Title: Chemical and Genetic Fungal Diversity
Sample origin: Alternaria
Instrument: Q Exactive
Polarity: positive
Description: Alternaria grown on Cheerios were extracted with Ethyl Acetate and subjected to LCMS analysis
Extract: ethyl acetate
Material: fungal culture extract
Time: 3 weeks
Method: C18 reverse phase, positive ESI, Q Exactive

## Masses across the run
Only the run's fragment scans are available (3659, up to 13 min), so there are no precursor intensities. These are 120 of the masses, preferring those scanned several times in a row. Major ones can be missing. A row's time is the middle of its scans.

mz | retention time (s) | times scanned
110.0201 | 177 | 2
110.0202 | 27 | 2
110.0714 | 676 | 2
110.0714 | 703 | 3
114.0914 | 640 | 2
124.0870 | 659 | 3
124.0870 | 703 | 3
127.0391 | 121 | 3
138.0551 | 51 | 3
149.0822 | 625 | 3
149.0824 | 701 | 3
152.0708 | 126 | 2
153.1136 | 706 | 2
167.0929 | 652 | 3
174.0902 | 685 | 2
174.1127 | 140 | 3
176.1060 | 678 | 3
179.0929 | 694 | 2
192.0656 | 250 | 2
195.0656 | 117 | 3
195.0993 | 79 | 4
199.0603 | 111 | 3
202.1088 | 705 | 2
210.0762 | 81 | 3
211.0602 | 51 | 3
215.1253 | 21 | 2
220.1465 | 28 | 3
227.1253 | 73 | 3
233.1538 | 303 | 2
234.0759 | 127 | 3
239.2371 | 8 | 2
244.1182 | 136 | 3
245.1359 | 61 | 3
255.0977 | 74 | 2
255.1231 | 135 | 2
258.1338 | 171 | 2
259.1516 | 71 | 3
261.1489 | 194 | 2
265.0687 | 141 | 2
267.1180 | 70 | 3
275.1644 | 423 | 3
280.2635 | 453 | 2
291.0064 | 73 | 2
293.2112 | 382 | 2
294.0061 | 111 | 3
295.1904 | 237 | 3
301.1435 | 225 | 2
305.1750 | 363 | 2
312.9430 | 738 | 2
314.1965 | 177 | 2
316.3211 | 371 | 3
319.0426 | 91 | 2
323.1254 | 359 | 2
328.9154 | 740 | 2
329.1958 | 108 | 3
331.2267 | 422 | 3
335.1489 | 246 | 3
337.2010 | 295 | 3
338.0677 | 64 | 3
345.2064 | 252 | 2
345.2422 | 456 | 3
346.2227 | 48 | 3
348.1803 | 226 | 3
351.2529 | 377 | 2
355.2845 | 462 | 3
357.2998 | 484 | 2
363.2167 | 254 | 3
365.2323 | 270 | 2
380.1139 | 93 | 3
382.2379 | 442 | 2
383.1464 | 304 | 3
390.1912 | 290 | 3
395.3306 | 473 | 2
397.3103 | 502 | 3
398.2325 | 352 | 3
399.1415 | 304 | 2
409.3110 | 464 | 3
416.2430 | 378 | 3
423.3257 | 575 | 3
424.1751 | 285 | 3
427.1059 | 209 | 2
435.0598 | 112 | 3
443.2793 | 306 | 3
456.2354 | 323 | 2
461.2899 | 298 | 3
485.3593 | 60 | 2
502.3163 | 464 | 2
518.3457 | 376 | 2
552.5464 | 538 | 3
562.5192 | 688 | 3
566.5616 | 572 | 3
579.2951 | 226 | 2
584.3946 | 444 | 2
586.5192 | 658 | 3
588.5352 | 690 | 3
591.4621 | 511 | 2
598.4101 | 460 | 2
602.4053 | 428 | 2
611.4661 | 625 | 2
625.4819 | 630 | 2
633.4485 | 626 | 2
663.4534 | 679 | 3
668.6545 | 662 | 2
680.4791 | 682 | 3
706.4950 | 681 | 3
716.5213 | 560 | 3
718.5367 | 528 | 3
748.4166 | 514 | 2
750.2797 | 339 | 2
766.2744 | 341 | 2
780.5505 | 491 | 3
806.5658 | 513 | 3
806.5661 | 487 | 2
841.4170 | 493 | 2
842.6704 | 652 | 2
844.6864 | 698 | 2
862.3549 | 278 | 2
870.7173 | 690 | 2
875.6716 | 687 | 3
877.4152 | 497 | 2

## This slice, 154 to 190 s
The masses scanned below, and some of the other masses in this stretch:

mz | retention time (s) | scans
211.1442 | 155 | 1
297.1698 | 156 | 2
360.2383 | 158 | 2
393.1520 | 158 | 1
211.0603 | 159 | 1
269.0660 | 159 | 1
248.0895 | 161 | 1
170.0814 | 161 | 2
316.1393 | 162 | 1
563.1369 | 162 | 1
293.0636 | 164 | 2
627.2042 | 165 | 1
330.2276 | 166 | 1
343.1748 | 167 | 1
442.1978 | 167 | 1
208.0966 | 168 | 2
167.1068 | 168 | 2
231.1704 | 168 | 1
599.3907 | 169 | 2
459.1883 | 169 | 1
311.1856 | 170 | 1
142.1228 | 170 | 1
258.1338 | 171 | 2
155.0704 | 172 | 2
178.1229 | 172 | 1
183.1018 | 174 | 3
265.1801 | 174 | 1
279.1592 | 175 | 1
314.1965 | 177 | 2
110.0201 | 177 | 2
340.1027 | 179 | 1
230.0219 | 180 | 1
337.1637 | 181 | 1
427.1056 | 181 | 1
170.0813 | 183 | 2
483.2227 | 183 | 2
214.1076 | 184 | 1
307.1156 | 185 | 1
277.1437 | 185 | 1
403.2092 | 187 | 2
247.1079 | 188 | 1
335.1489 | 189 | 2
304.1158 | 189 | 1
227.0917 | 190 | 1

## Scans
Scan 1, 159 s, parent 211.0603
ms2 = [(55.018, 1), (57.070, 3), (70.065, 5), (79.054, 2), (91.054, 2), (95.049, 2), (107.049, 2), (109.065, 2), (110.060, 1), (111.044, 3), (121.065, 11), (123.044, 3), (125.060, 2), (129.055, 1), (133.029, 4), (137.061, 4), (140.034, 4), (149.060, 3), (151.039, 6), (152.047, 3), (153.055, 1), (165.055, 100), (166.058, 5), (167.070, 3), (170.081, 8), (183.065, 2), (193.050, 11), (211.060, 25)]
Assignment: Composition C10H11O5+; not identified further.
Peaks:
211.060 C10H11O5+ precursor
193.050 C10H9O4+
165.055 C9H9O3+
151.039 C8H7O3+
133.029 C8H5O2+
121.065 C8H9O+

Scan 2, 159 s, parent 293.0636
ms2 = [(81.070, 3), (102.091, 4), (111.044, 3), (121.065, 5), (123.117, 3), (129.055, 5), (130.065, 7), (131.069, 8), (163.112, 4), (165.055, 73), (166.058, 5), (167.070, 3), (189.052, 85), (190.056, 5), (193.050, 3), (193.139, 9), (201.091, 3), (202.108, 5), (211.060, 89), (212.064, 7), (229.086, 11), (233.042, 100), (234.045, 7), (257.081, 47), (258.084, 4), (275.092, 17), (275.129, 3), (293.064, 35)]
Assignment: Likely formula C12H14O7 ([M+Na]+, ion C12H14NaO7+).
Peaks:
293.064 C12H14NaO7+ precursor
233.042 C10H10NaO5+
211.060 C10H11O5+
189.052 C9H10NaO3+
165.055 C9H9O3+
129.055 C6H9O3+
121.065 C8H9O+

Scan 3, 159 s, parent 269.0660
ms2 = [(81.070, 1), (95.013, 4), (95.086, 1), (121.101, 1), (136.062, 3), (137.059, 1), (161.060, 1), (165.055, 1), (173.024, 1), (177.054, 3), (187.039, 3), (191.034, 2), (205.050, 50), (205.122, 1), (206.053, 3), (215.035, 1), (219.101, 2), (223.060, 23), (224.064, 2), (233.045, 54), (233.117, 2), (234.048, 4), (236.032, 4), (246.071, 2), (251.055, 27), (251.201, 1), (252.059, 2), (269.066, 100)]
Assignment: Likely formula C12H12O7 ([M+H]+, ion C12H13O7+).
Peaks:
269.066 C12H13O7+ precursor
251.055 C12H11O6+
233.045 C12H9O5+
223.060 C11H11O5+
205.050 C11H9O4+
187.039 C11H7O3+
177.054 C10H9O3+
95.013 C5H3O2+

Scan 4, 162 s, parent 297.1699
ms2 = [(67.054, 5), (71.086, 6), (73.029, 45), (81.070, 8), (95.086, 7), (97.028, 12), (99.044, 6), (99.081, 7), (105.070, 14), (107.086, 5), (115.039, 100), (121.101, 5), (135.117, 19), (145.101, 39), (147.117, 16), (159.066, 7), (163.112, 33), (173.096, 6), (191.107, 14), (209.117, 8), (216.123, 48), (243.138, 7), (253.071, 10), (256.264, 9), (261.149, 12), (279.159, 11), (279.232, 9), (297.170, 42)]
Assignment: Composition C16H25O5+; not identified further.
Peaks:
297.170 C16H25O5+ precursor
279.159 C16H23O4+
261.149 C16H21O3+
243.138 C16H19O2+
209.117 C12H17O3+
191.107 C12H15O2+
163.112 C11H15O+
159.066 C7H11O4+
147.117 C11H15+
145.101 C11H13+
135.117 C10H15+
121.101 C9H13+
115.039 C5H7O3+
107.086 C8H11+
105.070 C8H9+
99.081 C6H11O+
99.044 C5H7O2+
97.028 C5H5O2+
95.086 C7H11+
81.070 C6H9+
73.029 C3H5O2+
71.086 C5H11+
67.054 C5H7+

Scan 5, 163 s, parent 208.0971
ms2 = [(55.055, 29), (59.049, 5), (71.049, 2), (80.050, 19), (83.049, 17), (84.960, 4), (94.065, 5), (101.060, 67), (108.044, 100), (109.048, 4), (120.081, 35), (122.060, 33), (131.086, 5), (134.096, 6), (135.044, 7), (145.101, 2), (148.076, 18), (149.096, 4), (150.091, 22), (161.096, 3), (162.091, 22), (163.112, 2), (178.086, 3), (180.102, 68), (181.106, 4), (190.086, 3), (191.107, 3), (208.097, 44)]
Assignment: Composition C11H14NO3+; not identified further.
Peaks:
208.097 C11H14NO3+ precursor
180.102 C10H14NO2+
162.091 C10H12NO+
150.091 C9H12NO+
149.096 C10H13O+
148.076 C9H10NO+
135.044 C8H7O2+
134.096 C9H12N+
131.086 C10H11+
122.060 C7H8NO+
120.081 C8H10N+
108.044 C6H6NO+
101.060 C5H9O2+
94.065 C6H8N+
83.049 C5H7O+
80.050 C5H6N+
59.049 C3H7O+
55.055 C4H7+

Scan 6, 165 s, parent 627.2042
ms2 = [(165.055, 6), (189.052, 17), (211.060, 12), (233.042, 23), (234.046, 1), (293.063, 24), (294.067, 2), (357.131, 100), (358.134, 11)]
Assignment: Tentative composition C30H36NaO13+.
Peaks:
357.131 C18H22NaO6+
293.063 C12H14NaO7+
233.042 C10H10NaO5+
211.060 C10H11O5+
189.052 C9H10NaO3+
165.055 C9H9O3+

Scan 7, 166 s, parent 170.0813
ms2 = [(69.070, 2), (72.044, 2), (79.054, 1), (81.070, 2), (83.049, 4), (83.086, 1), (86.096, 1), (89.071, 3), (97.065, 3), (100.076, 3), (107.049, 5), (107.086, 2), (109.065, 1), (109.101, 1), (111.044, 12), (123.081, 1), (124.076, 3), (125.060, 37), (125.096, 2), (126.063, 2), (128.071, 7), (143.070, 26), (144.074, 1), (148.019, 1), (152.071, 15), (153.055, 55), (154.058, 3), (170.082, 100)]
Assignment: Composition C8H12NO3+; not identified further.
Peaks:
170.082 C8H12NO3+ precursor
153.055 C8H9O3+
152.071 C8H10NO2+
143.070 C7H11O3+
128.071 C6H10NO2+
125.060 C7H9O2+
124.076 C7H10NO+
111.044 C6H7O2+
107.049 C7H7O+
100.076 C5H10NO+
97.065 C6H9O+
83.049 C5H7O+

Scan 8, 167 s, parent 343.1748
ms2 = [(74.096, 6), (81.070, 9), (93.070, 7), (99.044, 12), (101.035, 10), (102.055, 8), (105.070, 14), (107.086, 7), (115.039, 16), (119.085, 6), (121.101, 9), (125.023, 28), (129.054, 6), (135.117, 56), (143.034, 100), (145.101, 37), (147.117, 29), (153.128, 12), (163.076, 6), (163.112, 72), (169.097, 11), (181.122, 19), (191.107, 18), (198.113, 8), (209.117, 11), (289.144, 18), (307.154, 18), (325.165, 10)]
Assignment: Composition C17H27O7+; not identified further.
Peaks:
325.165 C17H25O6+
307.154 C17H23O5+
289.144 C17H21O4+
209.117 C12H17O3+
191.107 C12H15O2+
181.122 C11H17O2+
163.112 C11H15O+
163.076 C10H11O2+
153.128 C10H17O+
147.117 C11H15+
145.101 C11H13+
143.034 C6H7O4+
135.117 C10H15+
129.054 C6H9O3+
125.023 C6H5O3+
121.101 C9H13+
119.085 C9H11+
115.039 C5H7O3+
107.086 C8H11+
105.070 C8H9+
99.044 C5H7O2+
93.070 C7H9+
81.070 C6H9+

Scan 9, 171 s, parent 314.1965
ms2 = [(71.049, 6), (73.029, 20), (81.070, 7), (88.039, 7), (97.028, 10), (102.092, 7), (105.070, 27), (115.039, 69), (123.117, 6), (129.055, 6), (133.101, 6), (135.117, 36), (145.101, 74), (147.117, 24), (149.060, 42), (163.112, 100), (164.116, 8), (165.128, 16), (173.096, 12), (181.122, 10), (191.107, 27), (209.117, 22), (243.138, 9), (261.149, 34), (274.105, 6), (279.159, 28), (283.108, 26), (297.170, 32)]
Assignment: Composition C16H28NO5+; not identified further.
Peaks:
297.170 C16H25O5+
279.159 C16H23O4+
261.149 C16H21O3+
243.138 C16H19O2+
209.117 C12H17O3+
181.122 C11H17O2+
165.128 C11H17O+
163.112 C11H15O+
149.060 C9H9O2+
147.117 C11H15+
145.101 C11H13+
135.117 C10H15+
133.101 C10H13+
129.055 C6H9O3+
123.117 C9H15+
115.039 C5H7O3+
105.070 C8H9+
97.028 C5H5O2+
81.070 C6H9+
73.029 C3H5O2+
71.049 C4H7O+

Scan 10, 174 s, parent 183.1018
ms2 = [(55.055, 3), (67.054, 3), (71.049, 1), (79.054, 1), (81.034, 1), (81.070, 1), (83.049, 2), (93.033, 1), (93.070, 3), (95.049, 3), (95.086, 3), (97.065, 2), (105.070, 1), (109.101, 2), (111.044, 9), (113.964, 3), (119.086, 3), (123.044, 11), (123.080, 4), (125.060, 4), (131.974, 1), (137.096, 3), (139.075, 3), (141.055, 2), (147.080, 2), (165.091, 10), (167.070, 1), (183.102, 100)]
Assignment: Composition C10H15O3+; not identified further.
Peaks:
183.102 C10H15O3+ precursor
167.070 C9H11O3+
165.091 C10H13O2+
147.080 C10H11O+
141.055 C7H9O3+
139.075 C8H11O2+
137.096 C9H13O+
125.060 C7H9O2+
123.080 C8H11O+
123.044 C7H7O2+
119.086 C9H11+
111.044 C6H7O2+
109.101 C8H13+
105.070 C8H9+
97.065 C6H9O+
95.086 C7H11+
95.049 C6H7O+
93.070 C7H9+
93.033 C6H5O+
83.049 C5H7O+
81.070 C6H9+
81.034 C5H5O+
79.054 C6H7+
71.049 C4H7O+
67.054 C5H7+
55.055 C4H7+

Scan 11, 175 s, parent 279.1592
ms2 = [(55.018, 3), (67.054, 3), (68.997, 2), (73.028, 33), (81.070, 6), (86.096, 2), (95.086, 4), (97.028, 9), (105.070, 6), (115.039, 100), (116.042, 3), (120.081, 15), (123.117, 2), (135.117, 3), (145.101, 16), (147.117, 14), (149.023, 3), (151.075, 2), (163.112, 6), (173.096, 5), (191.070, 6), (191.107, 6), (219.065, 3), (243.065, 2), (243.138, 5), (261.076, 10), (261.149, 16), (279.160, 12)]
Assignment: Precursor ion composition C16H23O4+; no structure assigned.
Peaks:
279.160 C16H23O4+ precursor
261.149 C16H21O3+
243.138 C16H19O2+
191.107 C12H15O2+
191.070 C11H11O3+
173.096 C12H13O+
163.112 C11H15O+
147.117 C11H15+
145.101 C11H13+
115.039 C5H7O3+
105.070 C8H9+
97.028 C5H5O2+
81.070 C6H9+
73.028 C3H5O2+

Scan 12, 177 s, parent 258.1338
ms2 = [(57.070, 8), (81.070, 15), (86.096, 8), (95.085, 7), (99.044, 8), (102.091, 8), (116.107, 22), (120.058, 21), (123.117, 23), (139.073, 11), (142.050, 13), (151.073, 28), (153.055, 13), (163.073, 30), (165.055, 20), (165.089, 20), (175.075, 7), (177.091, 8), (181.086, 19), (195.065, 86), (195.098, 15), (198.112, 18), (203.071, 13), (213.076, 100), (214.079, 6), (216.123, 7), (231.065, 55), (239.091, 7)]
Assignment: Composition C12H20NO5+; not identified further.
Peaks:
216.123 C10H18NO4+
213.076 C10H13O5+
198.112 C10H16NO3+
195.065 C10H11O4+
181.086 C10H13O3+
177.091 C11H13O2+
175.075 C11H11O2+
165.055 C9H9O3+
153.055 C8H9O3+
123.117 C9H15+
120.058 C8H8O+•
99.044 C5H7O2+
95.085 C7H11+
81.070 C6H9+
57.070 C4H9+

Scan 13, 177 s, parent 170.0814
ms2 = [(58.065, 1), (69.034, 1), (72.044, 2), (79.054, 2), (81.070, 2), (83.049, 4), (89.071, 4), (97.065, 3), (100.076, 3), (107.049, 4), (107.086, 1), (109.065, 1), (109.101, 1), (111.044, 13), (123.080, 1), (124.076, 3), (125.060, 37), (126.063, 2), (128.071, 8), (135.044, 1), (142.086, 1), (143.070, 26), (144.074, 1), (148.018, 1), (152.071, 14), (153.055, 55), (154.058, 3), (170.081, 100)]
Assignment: Composition C8H12NO3+; not identified further.
Peaks:
170.081 C8H12NO3+ precursor
153.055 C8H9O3+
152.071 C8H10NO2+
143.070 C7H11O3+
128.071 C6H10NO2+
125.060 C7H9O2+
124.076 C7H10NO+
111.044 C6H7O2+
107.049 C7H7O+
100.076 C5H10NO+
97.065 C6H9O+
83.049 C5H7O+

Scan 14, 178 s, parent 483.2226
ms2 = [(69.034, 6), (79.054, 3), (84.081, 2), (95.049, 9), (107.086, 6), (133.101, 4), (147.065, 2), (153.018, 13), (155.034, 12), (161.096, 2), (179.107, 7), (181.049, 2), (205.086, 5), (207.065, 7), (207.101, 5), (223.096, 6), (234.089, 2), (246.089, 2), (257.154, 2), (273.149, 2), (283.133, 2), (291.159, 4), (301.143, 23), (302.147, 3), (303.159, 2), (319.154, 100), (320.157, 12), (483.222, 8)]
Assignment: Tentative composition C24H35O10+.
Peaks:
483.222 C24H35O10+ precursor
319.154 C18H23O5+
301.143 C18H21O4+
291.159 C17H23O4+
223.096 C12H15O4+
207.101 C12H15O3+
207.065 C11H11O4+
205.086 C12H13O3+
179.107 C11H15O2+
155.034 C7H7O4+
153.018 C7H5O4+
133.101 C10H13+
107.086 C8H11+
95.049 C6H7O+
69.034 C4H5O+

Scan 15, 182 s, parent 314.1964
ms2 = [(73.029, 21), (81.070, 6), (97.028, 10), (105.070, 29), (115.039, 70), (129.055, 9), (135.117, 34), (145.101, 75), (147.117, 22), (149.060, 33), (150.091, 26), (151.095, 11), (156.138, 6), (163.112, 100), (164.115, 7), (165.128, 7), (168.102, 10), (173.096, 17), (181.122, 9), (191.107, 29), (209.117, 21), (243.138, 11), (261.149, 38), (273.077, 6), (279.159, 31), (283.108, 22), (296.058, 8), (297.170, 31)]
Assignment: Composition C16H28NO5+; not identified further.
Peaks:
297.170 C16H25O5+
279.159 C16H23O4+
261.149 C16H21O3+
243.138 C16H19O2+
209.117 C12H17O3+
181.122 C11H17O2+
168.102 C9H14NO2+
165.128 C11H17O+
163.112 C11H15O+
156.138 C9H18NO+
150.091 C9H12NO+
149.060 C9H9O2+
147.117 C11H15+
145.101 C11H13+
135.117 C10H15+
129.055 C6H9O3+
115.039 C5H7O3+
105.070 C8H9+
97.028 C5H5O2+
81.070 C6H9+
73.029 C3H5O2+

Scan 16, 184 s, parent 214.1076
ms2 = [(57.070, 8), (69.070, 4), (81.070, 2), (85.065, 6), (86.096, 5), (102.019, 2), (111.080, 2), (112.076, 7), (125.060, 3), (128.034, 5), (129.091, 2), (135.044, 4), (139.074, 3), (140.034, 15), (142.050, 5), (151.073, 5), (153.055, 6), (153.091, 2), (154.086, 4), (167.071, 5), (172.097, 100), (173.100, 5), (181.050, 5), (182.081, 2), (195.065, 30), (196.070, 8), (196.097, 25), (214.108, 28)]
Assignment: Likely formula C10H15NO4 ([M+H]+, ion C10H16NO4+).
Peaks:
214.108 C10H16NO4+ precursor
196.097 C10H14NO3+
172.097 C8H14NO3+
167.071 C9H11O3+
154.086 C8H12NO2+
153.055 C8H9O3+
142.050 C6H8NO3+
140.034 C6H6NO3+
135.044 C8H7O2+
128.034 C5H6NO3+
112.076 C6H10NO+
86.096 C5H12N+
85.065 C5H9O+
57.070 C4H9+

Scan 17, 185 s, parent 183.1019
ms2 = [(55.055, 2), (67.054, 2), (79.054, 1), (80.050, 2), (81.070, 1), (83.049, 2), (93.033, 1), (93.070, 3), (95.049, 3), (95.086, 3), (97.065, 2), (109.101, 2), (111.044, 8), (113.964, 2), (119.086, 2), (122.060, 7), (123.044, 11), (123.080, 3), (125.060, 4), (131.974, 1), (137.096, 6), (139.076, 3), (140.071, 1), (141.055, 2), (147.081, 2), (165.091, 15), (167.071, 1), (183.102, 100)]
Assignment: Composition C10H15O3+; not identified further.
Peaks:
183.102 C10H15O3+ precursor
167.071 C9H11O3+
165.091 C10H13O2+
147.081 C10H11O+
141.055 C7H9O3+
139.076 C8H11O2+
137.096 C9H13O+
125.060 C7H9O2+
123.080 C8H11O+
123.044 C7H7O2+
119.086 C9H11+
111.044 C6H7O2+
109.101 C8H13+
97.065 C6H9O+
95.086 C7H11+
95.049 C6H7O+
93.070 C7H9+
93.033 C6H5O+
83.049 C5H7O+
81.070 C6H9+
79.054 C6H7+
67.054 C5H7+
55.055 C4H7+

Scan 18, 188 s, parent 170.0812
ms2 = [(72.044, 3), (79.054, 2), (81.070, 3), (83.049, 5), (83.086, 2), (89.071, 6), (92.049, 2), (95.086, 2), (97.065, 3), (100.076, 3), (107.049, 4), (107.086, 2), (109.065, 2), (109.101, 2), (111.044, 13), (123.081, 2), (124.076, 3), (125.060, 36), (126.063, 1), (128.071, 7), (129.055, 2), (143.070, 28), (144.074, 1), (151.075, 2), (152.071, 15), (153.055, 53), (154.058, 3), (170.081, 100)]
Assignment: Composition C8H12NO3+; not identified further.
Peaks:
170.081 C8H12NO3+ precursor
153.055 C8H9O3+
152.071 C8H10NO2+
143.070 C7H11O3+
128.071 C6H10NO2+
125.060 C7H9O2+
124.076 C7H10NO+
111.044 C6H7O2+
107.049 C7H7O+
100.076 C5H10NO+
97.065 C6H9O+
83.049 C5H7O+
81.070 C6H9+
72.044 C3H6NO+

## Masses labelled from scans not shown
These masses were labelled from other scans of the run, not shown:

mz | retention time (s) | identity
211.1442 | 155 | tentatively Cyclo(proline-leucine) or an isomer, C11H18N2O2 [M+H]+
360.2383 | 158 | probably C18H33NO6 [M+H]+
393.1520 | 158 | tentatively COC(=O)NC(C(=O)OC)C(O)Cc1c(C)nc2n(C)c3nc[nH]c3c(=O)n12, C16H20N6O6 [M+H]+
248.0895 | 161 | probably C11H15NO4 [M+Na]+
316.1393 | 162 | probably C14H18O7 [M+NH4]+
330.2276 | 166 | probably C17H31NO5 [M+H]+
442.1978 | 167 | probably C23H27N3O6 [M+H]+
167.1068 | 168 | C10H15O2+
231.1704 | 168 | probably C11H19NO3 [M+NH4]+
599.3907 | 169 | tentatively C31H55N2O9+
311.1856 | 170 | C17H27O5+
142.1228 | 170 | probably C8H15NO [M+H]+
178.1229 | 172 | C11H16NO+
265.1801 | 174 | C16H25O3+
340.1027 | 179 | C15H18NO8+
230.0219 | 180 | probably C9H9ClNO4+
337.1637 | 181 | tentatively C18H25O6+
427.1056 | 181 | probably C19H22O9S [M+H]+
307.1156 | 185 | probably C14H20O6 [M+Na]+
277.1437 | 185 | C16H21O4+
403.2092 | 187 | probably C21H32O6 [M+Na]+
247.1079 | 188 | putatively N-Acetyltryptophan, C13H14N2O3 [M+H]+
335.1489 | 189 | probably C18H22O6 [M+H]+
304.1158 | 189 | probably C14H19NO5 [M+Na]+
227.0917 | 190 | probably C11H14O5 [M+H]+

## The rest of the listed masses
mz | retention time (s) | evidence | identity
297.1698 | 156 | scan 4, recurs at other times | C16H25O5+ (perhaps background, or a peak's tail)
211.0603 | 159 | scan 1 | C10H11O5+
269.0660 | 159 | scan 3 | probably C12H12O7 [M+H]+
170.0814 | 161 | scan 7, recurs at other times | C8H12NO3+ (perhaps background, or a peak's tail)
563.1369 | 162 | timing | probably [2M+Na]+ of the molecule that gives 293.0636 (C12H14O7)
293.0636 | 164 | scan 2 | probably C12H14O7 [M+Na]+
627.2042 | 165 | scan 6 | tentatively C30H36NaO13+
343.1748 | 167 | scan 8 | C17H27O7+
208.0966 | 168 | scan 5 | C11H14NO3+
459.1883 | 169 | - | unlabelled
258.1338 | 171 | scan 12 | C12H20NO5+
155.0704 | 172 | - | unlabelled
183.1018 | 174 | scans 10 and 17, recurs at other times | C10H15O3+ (perhaps background, or a peak's tail)
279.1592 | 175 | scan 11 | C16H23O4+
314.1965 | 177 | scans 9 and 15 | C16H28NO5+
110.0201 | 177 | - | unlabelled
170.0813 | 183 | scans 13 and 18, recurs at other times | C8H12NO3+ (perhaps background, or a peak's tail)
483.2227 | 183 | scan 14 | tentatively C24H35O10+
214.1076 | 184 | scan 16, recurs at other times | probably C10H15NO4 [M+H]+ (perhaps background, or a peak's tail)

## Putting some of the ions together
- At 164 s, 2 masses probably come from one molecule, C12H14O7: 293.0636 [M+Na]+ and 563.1369 [2M+Na]+.